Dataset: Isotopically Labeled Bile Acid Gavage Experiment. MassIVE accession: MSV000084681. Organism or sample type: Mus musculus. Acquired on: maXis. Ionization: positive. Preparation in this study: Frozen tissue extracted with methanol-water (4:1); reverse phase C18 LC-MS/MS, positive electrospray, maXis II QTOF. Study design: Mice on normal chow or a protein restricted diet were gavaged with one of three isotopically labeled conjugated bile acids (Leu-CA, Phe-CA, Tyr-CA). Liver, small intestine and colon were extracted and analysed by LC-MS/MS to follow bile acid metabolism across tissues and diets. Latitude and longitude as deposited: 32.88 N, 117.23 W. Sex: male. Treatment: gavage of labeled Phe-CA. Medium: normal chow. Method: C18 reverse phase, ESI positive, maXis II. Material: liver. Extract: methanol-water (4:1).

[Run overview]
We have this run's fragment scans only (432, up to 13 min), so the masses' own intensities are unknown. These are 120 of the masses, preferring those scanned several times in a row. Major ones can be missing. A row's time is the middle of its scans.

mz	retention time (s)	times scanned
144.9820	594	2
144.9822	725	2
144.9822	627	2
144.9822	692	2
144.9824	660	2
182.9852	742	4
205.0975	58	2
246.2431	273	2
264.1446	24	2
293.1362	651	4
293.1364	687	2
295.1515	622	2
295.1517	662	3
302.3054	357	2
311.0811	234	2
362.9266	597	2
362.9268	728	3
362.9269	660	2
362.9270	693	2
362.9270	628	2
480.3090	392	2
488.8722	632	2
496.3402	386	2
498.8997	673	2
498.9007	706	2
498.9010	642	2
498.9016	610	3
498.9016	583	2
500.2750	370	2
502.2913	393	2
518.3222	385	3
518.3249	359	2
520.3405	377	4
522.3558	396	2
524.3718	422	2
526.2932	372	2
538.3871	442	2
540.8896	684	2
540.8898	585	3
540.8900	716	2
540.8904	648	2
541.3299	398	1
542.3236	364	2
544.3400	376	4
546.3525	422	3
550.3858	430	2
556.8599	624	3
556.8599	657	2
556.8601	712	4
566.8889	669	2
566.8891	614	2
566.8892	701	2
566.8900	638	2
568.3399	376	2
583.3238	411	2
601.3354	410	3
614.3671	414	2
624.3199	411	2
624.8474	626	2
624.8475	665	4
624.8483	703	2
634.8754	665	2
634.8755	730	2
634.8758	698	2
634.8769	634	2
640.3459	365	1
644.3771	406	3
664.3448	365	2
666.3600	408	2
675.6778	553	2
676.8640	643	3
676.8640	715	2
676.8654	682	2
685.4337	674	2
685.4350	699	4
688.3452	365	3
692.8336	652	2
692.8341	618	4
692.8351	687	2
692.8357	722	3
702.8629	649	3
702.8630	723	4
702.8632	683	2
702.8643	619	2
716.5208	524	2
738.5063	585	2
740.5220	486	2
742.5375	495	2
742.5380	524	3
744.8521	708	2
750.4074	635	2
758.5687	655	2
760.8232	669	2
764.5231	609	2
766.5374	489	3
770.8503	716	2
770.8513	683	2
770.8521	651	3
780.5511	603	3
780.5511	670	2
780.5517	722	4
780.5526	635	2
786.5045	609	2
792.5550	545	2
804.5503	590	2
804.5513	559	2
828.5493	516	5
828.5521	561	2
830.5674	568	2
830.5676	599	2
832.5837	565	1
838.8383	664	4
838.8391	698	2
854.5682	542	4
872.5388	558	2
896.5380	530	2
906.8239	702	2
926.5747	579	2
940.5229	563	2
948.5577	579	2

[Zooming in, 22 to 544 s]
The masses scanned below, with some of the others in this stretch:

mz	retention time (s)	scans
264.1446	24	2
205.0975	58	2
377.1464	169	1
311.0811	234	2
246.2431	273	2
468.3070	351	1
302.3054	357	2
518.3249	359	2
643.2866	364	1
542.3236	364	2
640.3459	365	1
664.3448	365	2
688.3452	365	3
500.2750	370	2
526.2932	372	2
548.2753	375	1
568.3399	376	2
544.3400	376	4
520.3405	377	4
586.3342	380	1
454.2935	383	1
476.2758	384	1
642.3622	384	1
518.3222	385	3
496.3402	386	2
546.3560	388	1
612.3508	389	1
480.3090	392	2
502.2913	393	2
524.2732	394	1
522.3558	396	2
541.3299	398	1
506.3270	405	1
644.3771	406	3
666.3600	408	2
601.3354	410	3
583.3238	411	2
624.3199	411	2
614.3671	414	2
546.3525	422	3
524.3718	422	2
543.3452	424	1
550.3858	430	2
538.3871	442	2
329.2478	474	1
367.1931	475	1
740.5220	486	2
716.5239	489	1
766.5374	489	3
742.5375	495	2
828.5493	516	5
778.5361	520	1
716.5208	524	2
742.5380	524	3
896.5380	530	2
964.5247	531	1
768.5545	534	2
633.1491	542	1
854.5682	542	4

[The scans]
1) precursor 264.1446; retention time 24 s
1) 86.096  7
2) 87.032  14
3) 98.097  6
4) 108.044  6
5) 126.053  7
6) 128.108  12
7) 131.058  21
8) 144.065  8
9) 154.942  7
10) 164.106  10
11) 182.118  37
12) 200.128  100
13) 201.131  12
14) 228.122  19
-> Ion C11H22NO6+, likely [M+H]+ of C11H21NO6; structure open. Estimated probability 0.98. Class: Carboxylic acids and derivatives.
Fragment ions: 86.096: C5H12N+ | 98.097: C6H12N+ | 108.044: C6H6NO+ | 128.108: C7H14NO+ | 144.065: C6H10NO3+ | 182.118: C10H16NO2+ | 200.128: C10H18NO3+ (loss of CH2O2 + H2O)
Structure candidates for C11H21NO6 [M+H]+, most likely first: CC(C)CC(NCC(=O)C(O)C(O)CO)C(=O)O: 19% | CC(C)CC(NCC1(O)OCC(O)C1O)C(=O)O (in silico): 16% | other: 65%

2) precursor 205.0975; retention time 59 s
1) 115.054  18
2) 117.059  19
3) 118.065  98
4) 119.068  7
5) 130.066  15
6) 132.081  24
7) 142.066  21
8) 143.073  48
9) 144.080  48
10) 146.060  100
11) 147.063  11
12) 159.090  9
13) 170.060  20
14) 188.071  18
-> Neutral formula C11H12N2O2 ([M+H]+); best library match Tryptophan, SMILES NC(Cc1c[nH]c2ccccc12)C(=O)O. Belongs to Organoheterocyclic compounds / Indoles and derivatives.
Fragment ions: 115.054: C9H7+ (loss of C2H6N2O2) | 118.065: C8H8N+ (*c1c[nH]c2ccccc12) | 130.066: C9H8N+ indolylmethyl (quinolinium) | 132.081: C9H10N+ (*Cc1c[nH]c2ccccc12) | 142.066: C10H8N+ (loss of CH5NO2) | 143.073: C10H9N+• | 144.080: C10H10N+ (loss of CH3NO2) | 146.060: C9H8NO+ (loss of C2H5NO) | 170.060: C11H8NO+ (loss of H2O + NH3) | 188.071: C11H10NO2+ (loss of NH3)

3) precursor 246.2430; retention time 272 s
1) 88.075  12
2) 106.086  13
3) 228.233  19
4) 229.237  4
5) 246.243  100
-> Ion formula C14H32NO2+; adduct and structure open. Estimated probability 1.00. Class: Fatty Acyls.
Fragment ions: 228.233: C14H30NO+ (loss of H2O) | 246.243: precursor

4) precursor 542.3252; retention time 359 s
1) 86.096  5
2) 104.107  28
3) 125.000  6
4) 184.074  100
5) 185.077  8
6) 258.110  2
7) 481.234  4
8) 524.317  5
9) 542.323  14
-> Fragments are those of a lysophosphatidylcholine. Mass fits LPC 20:5, C28H48NO7P, as [M+H]+.
Fragment ions: 86.096: C5H12N+ | 104.107: C5H14NO+ | 125.000: C2H6O4P+ | 184.074: C5H15NO4P+ | 524.317: C28H47NO6P+ (loss of H2O) | 542.323: precursor

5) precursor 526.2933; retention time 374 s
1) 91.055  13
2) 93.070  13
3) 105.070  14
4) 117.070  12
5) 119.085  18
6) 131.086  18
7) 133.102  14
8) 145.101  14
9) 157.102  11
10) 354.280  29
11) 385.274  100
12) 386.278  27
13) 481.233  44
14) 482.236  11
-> Lipid: LPE 22:6 (C27H44NO7P, [M+H]+). The chain is known only by its carbons and double bonds.
Fragment ions: 91.055: C7H7+ | 93.070: C7H9+ | 105.070: C8H9+ | 117.070: C9H9+ | 119.085: C9H11+ | 131.086: C10H11+ | 133.102: C10H13+ | 145.101: C11H13+ | 157.102: C12H13+ | 354.280: C24H36NO+ | 385.274: C25H37O3+

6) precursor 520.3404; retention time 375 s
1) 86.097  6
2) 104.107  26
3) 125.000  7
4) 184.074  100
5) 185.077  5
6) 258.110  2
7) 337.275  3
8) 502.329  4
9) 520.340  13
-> Fragments are those of a lysophosphatidylcholine. Mass fits LPC 18:2, C26H50NO7P, as [M+H]+.
Fragment ions: 86.097: C5H12N+ | 104.107: C5H14NO+ | 125.000: C2H6O4P+ | 184.074: C5H15NO4P+ | 520.340: precursor

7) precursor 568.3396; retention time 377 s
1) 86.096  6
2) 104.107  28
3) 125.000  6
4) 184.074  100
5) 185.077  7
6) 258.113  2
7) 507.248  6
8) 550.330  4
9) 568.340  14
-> Lipid: LPC 22:6 (C30H50NO7P, [M+H]+).
Fragment ions: 86.096: C5H12N+ | 104.107: C5H14NO+ | 125.000: C2H6O4P+ | 184.074: C5H15NO4P+ | 568.340: precursor

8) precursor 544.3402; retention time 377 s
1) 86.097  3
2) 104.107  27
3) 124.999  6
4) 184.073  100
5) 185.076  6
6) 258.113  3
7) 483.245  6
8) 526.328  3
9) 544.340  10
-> lysophosphatidylcholine; LPC 20:4; C28H50NO7P; [M+H]+. The chain is known only by its carbons and double bonds.
Fragment ions: 104.107: C5H14NO+ | 124.999: C2H6O4P+ | 184.073: C5H15NO4P+ | 544.340: precursor

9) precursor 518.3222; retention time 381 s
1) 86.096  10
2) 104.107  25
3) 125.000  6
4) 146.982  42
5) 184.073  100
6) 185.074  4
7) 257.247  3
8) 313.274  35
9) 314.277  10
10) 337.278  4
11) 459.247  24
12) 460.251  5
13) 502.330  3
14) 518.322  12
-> Ion formula C24H50NNaO7P+; adduct and structure open. Estimated probability 1.00. Class: Glycerophospholipids.
Fragment ions: 86.096: C5H12N+ | 104.107: C5H14NO+ | 146.982: C2H5NaO4P+ | 313.274: C19H37O3+ | 518.322: precursor

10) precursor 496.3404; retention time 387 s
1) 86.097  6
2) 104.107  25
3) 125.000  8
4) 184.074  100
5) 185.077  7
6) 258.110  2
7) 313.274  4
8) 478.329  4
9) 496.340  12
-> lysophosphatidylcholine; LPC 16:0; C24H50NO7P; [M+H]+.
Fragment ions: 86.097: C5H12N+ | 104.107: C5H14NO+ | 125.000: C2H6O4P+ | 184.074: C5H15NO4P+ | 313.274: C19H37O3+ | 478.329: C24H49NO6P+ (loss of H2O) | 496.340: precursor

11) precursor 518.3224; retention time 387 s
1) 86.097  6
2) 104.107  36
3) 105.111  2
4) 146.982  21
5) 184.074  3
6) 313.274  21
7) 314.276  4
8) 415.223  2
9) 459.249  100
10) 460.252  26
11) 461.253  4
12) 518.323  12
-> Comes out with scan 10, and together they fit one molecule, C24H50NO7P, as [M+H]+ there and [M+Na]+ here. Tentative: LPC 16:0 (C24H50NO7P, [M+Na]+). The spectrum gives chain length, not branching or attachment site. (lysophosphatidylcholine).
Fragment ions: 86.097: C5H12N+ | 104.107: C5H14NO+ | 146.982: C2H5NaO4P+ | 313.274: C19H37O3+ | 415.223: C19H37NaO6P+ | 459.249: C21H41NaO7P+ (loss of C3H9N) | 518.323: precursor

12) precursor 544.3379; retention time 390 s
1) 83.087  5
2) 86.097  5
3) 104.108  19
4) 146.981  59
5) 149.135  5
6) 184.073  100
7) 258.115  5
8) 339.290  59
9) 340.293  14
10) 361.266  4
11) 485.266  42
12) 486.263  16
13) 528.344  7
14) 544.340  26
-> Ion formula C26H52NNaO7P+; adduct and structure open. Estimated probability 0.95. Class: Glycerophospholipids.
Fragment ions: 86.097: C5H12N+ | 104.108: C5H14NO+ | 146.981: C2H5NaO4P+ | 339.290: C21H39O3+ | 485.266: C23H43NaO7P+ (loss of C3H9N) | 544.340: precursor

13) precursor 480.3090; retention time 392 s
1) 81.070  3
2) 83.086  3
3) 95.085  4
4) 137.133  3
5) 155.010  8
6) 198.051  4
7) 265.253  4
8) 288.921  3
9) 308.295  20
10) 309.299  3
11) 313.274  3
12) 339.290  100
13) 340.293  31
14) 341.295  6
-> lysophosphatidylethanolamine; LPE 18:1; C23H46NO7P; [M+H]+. The chain is known only by its carbons and double bonds.
Fragment ions: 155.010: C3H8O5P+ | 265.253: C18H33O+ | 308.295: C20H38NO+ | 339.290: C21H39O3+

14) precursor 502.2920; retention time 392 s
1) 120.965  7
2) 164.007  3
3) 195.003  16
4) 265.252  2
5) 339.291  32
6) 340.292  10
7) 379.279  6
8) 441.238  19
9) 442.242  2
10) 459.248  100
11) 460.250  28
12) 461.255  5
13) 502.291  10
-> Elutes with scan 13, and the two masses fit one molecule, C23H46NO7P, as [M+H]+ there and [M+Na]+ here. Lipid LPE 18:1 (C23H46NO7P, [M+Na]+), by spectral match. Double-bond position and branching are not determined. Class: lysophosphatidylethanolamine.
Fragment ions: 195.003: C3H9NaO6P+ | 339.291: C21H39O3+ | 441.238: C21H39NaO6P+ (loss of C2H7NO) | 459.248: C21H41NaO7P+ (loss of C2H5N) | 502.291: precursor

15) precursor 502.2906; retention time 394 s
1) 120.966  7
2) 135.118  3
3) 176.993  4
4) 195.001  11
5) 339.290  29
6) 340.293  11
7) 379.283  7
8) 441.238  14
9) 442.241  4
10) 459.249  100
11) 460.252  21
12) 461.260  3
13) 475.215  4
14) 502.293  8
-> Comes out with scan 13, and together they fit one molecule, C23H46NO7P, as [M+H]+ there and [M+Na]+ here. C23H46NO7P, seen as [M+Na]+: LPE 18:1. (lysophosphatidylethanolamine).
Fragment ions: 135.118: C10H15+ | 176.993: C3H7NaO5P+ | 339.290: C21H39O3+ | 379.283: C21H40NaO4+ | 441.238: C21H39NaO6P+ (loss of C2H7NO) | 459.249: C21H41NaO7P+ (loss of C2H5N) | 502.293: precursor

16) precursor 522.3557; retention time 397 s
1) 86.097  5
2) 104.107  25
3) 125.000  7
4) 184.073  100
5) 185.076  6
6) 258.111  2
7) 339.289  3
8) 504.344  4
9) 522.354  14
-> LPC 18:1, C26H52NO7P, [M+H]+; lysophosphatidylcholine by its class-specific fragments. Double-bond position and branching are not determined.
Fragment ions: 86.097: C5H12N+ | 104.107: C5H14NO+ | 125.000: C2H6O4P+ | 184.073: C5H15NO4P+ | 504.344: C26H51NO6P+ (loss of H2O) | 522.354: precursor

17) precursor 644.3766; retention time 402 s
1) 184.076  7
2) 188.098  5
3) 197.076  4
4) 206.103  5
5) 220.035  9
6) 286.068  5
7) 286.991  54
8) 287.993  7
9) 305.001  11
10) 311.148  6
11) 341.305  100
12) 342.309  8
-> Ion formula C29H59NO12P+; adduct and structure open. Estimated probability 0.99. Class: Glycerophospholipids.
Fragment ions: 184.076: C12H10NO+ | 206.103: C8H16NO5+ | 286.068: C8H17NO8P+ | 341.305: C21H41O3+

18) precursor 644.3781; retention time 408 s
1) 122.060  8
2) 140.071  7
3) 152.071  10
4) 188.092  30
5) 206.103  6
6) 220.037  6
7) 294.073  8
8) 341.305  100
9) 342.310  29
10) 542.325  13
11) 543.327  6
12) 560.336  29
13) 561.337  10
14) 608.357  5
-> Ion C29H59NO12P+, likely [M+H]+ of C29H58NO12P; structure open. Estimated probability 0.95. Class: Glycerophospholipids.
Fragment ions: 122.060: C7H8NO+ | 140.071: C7H10NO2+ | 152.071: C8H10NO2+ | 188.092: C8H14NO4+ | 206.103: C8H16NO5+ | 220.037: C7H11NO5P+ | 294.073: C10H17NO7P+ | 341.305: C21H41O3+ | 542.325: C28H49NO7P+ | 560.336: C28H51NO8P+ | 608.357: C29H55NO10P+ (loss of 2 H2O)
Structure candidates for C29H58NO12P [M+H]+, most likely first: CCCCCCCCCCCCCCCCCC(=O)OCC(O)COP(=O)(O)OCCNCC1(O)OCC(O)C(O)C1O: 32% | CCCCCCCCCCCCCCCCCC(=O)OC(CO)COP(=O)(O)OCCNCC1(O)OCC(O)C(O)C1O: 17% | other: 51%

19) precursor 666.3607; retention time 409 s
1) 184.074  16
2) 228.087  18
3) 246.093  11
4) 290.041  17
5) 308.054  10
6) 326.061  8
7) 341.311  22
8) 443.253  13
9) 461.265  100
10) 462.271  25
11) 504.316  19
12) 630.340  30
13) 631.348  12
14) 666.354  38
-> Elutes with scan 18, and together they fit one molecule, C29H58NO12P, as [M+H]+ there and [M+Na]+ here. That would make the ion C29H58NNaO12P+.
Fragment ions: 228.087: C10H14NO5+ | 246.093: C17H12NO+ | 290.041: C8H14NNaO7P+ | 443.253: C21H41NaO6P+ | 666.354: precursor
Structure candidates for C29H58NO12P [M+Na]+, most likely first: CCCCCCCCCCCCCCCCCC(=O)OCC(O)COP(=O)(O)OCCNCC1(O)OCC(O)C(O)C1O: 11% | CCCCCCCCCCCCCCCCCC(=O)OCC(O)COP(=O)(O)OCCNC1OC(CO)C(O)C(O)C1O (in silico): 5% | CCCCCCCCCCCCCCCCCC(=O)OC(CO)COP(=O)(O)OCCNCC1(O)OCC(O)C(O)C1O: 4% | other: 80%

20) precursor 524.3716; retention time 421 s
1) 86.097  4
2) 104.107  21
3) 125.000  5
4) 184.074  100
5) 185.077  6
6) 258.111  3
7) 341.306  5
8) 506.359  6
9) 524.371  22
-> Lipid: LPC 18:0 (C26H54NO7P, [M+H]+).
Fragment ions: 104.107: C5H14NO+ | 125.000: C2H6O4P+ | 184.074: C5H15NO4P+ | 341.306: C21H41O3+ | 506.359: C26H53NO6P+ (loss of H2O) | 524.371: precursor

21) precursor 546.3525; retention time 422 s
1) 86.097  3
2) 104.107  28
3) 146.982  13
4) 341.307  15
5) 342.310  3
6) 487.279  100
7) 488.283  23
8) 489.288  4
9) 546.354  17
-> Elutes with scan 20, and the two masses fit one molecule, C26H54NO7P, as [M+H]+ there and [M+Na]+ here. [M+Na]+ of LPC 18:0, C26H54NO7P; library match, given at the level the spectrum supports. (lysophosphatidylcholine).
Fragment ions: 86.097: C5H12N+ | 104.107: C5H14NO+ | 146.982: C2H5NaO4P+ | 487.279: C23H45NaO7P+ (loss of C3H9N) | 546.354: precursor

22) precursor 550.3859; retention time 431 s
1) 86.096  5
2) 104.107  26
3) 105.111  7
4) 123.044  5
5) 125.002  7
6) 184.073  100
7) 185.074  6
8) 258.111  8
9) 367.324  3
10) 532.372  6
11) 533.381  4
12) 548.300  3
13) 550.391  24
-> Fragments are those of a lysophosphatidylcholine. Mass fits LPC 20:1, C28H56NO7P, as [M+H]+. Double-bond position and branching are not determined.
Fragment ions: 86.096: C5H12N+ | 104.107: C5H14NO+ | 123.044: C7H7O2+ | 184.073: C5H15NO4P+ | 258.111: C8H21NO6P+ | 550.391: precursor

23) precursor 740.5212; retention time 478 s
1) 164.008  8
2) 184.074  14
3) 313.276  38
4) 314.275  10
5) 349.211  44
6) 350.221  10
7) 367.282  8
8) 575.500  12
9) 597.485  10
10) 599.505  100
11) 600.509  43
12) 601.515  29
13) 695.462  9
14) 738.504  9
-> Ion formula C41H75NO8P+; adduct and structure open. Estimated probability 1.00. Class: Glycerophospholipids.
Fragment ions: 184.074: C5H15NO4P+ | 313.276: C22H35N+• | 597.485: C32H70O7P+ | 599.505: C39H67O4+

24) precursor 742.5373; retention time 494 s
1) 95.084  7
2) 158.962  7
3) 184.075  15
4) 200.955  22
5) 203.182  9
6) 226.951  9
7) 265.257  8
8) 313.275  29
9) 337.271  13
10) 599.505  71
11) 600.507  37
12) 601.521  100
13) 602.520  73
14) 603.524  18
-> Ion formula C41H77NO8P+; adduct and structure open. Estimated probability 0.99. Class: Glycerophospholipids.
Fragment ions: 184.075: C12H10NO+ | 313.275: C19H37O3+ | 599.505: C39H67O4+ | 601.521: C39H69O4+

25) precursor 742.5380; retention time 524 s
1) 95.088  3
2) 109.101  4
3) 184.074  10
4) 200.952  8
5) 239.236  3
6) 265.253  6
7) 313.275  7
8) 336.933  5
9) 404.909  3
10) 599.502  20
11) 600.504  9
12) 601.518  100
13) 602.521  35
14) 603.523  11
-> Ion formula C41H77NO8P+; adduct and structure open. Estimated probability 0.99. Class: Glycerophospholipids.
Fragment ions: 109.101: C8H13+ | 184.074: C5H15NO4P+ | 265.253: C18H33O+ | 313.275: C19H37O3+ | 599.502: C39H67O4+ | 601.518: C39H69O4+

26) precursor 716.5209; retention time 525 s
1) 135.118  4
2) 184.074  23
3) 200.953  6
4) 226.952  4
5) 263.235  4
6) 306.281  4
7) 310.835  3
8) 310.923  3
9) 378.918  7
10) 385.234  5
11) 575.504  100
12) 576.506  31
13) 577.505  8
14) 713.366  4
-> Ion formula C39H75NO8P+; adduct and structure open. Estimated probability 1.00. Class: Glycerophospholipids.
Fragment ions: 135.118: C10H15+ | 184.074: C5H15NO4P+ | 385.234: C17H38O7P+ | 575.504: C37H67O4+

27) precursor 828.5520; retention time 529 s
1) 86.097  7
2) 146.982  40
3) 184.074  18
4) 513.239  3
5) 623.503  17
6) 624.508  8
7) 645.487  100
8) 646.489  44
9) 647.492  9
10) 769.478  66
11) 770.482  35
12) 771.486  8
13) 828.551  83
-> Ion formula C46H80NNaO8P+; adduct and structure open. Estimated probability 0.98. Class: Glycerophospholipids.
Fragment ions: 86.097: C5H12N+ | 146.982: C2H5NaO4P+ | 769.478: C43H71NaO8P+ (loss of C3H9N) | 828.551: precursor

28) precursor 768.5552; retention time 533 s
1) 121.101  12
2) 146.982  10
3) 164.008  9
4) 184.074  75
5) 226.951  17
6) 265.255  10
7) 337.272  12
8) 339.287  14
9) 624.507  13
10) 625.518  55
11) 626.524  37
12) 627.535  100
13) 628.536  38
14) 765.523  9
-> Ion formula C43H79NO8P+; adduct and structure open. Estimated probability 0.99. Class: Glycerophospholipids.
Fragment ions: 121.101: C9H13+ | 184.074: C5H15NO4P+ | 627.535: C41H71O4+

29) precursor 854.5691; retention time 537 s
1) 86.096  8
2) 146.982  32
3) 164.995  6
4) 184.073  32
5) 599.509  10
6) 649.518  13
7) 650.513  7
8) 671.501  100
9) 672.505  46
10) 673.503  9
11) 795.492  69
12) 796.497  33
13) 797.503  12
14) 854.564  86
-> Ion C48H82NNaO8P+, likely [M+Na]+ of C48H82NO8P; structure open. Estimated probability 0.95. Class: Glycerophospholipids.
Fragment ions: 146.982: C2H5NaO4P+ | 599.509: C42H65NO+• | 795.492: C45H73NaO8P+ (loss of C3H9N) | 854.564: precursor

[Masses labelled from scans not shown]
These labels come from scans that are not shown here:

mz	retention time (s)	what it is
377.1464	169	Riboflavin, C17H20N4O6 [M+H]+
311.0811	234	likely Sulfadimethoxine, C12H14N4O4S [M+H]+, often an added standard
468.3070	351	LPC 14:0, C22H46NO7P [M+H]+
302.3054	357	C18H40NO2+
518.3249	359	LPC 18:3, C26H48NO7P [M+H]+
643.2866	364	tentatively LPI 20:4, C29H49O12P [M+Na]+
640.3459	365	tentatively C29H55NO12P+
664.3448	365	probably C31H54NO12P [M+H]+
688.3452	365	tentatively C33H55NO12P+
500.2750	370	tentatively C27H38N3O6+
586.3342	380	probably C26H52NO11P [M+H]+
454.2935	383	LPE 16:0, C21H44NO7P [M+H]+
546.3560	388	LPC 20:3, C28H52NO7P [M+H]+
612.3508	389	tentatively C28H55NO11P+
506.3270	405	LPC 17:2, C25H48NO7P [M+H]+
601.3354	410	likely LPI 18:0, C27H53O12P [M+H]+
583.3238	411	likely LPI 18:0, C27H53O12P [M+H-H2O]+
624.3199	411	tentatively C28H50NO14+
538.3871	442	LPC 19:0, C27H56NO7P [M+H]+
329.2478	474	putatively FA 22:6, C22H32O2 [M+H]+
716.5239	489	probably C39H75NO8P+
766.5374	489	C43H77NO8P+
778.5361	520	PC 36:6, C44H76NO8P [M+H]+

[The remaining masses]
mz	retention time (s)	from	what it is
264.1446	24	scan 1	probably C11H21NO6 [M+H]+
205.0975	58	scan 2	putatively Tryptophan, C11H12N2O2 [M+H]+
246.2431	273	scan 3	C14H32NO2+
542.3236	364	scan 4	LPC 20:5, C28H48NO7P [M+H]+
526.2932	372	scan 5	LPE 22:6, C27H44NO7P [M+H]+
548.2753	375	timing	probably [M+Na]+ of the molecule that gives 526.2932 (LPE 22:6)
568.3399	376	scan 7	LPC 22:6, C30H50NO7P [M+H]+
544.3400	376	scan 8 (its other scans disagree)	LPC 20:4, C28H50NO7P [M+H]+
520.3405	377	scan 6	LPC 18:2, C26H50NO7P [M+H]+
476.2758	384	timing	probably [M+Na]+ of the molecule that gives 454.2935 (LPE 16:0)
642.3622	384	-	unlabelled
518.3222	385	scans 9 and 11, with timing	probably [M+Na]+ of the molecule that gives 496.3402 (LPC 16:0)
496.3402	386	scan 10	LPC 16:0, C24H50NO7P [M+H]+
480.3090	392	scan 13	LPE 18:1, C23H46NO7P [M+H]+
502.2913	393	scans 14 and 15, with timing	probably [M+Na]+ of the molecule that gives 480.3090 (LPE 18:1)
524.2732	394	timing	probably [M+2Na-H]+ of the molecule that gives 480.3090 (LPE 18:1)
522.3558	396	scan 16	LPC 18:1, C26H52NO7P [M+H]+
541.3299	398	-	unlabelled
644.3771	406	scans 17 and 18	probably C29H58NO12P [M+H]+
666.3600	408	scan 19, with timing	probably [M+Na]+ of the molecule that gives 644.3771 (C29H58NO12P)
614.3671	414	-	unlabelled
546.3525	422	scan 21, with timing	probably [M+Na]+ of the molecule that gives 524.3718 (LPC 18:0)
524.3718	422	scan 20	LPC 18:0, C26H54NO7P [M+H]+
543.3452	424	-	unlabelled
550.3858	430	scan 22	LPC 20:1, C28H56NO7P [M+H]+
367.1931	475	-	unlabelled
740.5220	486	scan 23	C41H75NO8P+
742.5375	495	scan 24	C41H77NO8P+
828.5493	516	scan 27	C46H80NNaO8P+
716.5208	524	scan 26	C39H75NO8P+
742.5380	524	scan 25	C41H77NO8P+
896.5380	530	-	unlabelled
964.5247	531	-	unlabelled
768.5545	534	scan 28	C43H79NO8P+
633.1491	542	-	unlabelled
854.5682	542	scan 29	probably C48H82NO8P [M+Na]+

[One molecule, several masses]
- At 372 s, 2 masses probably come from one molecule, LPE 22:6 (C27H44NO7P): 526.2932 [M+H]+ and 548.2753 [M+Na]+.
- At 383 s, 2 masses probably come from one molecule, LPE 16:0 (C21H44NO7P): 454.2935 [M+H]+ and 476.2758 [M+Na]+.
- At 386 s, 2 masses probably come from one molecule, LPC 16:0 (C24H50NO7P): 496.3402 [M+H]+ and 518.3222 [M+Na]+.
- At 392 s, 3 masses probably come from one molecule, LPE 18:1 (C23H46NO7P): 480.3090 [M+H]+, 502.2913 [M+Na]+ and 524.2732 [M+2Na-H]+.
- At 406 s, 2 masses probably come from one molecule, C29H58NO12P: 644.3771 [M+H]+ and 666.3600 [M+Na]+.
- At 422 s, 2 masses probably come from one molecule, LPC 18:0 (C26H54NO7P): 524.3718 [M+H]+ and 546.3525 [M+Na]+.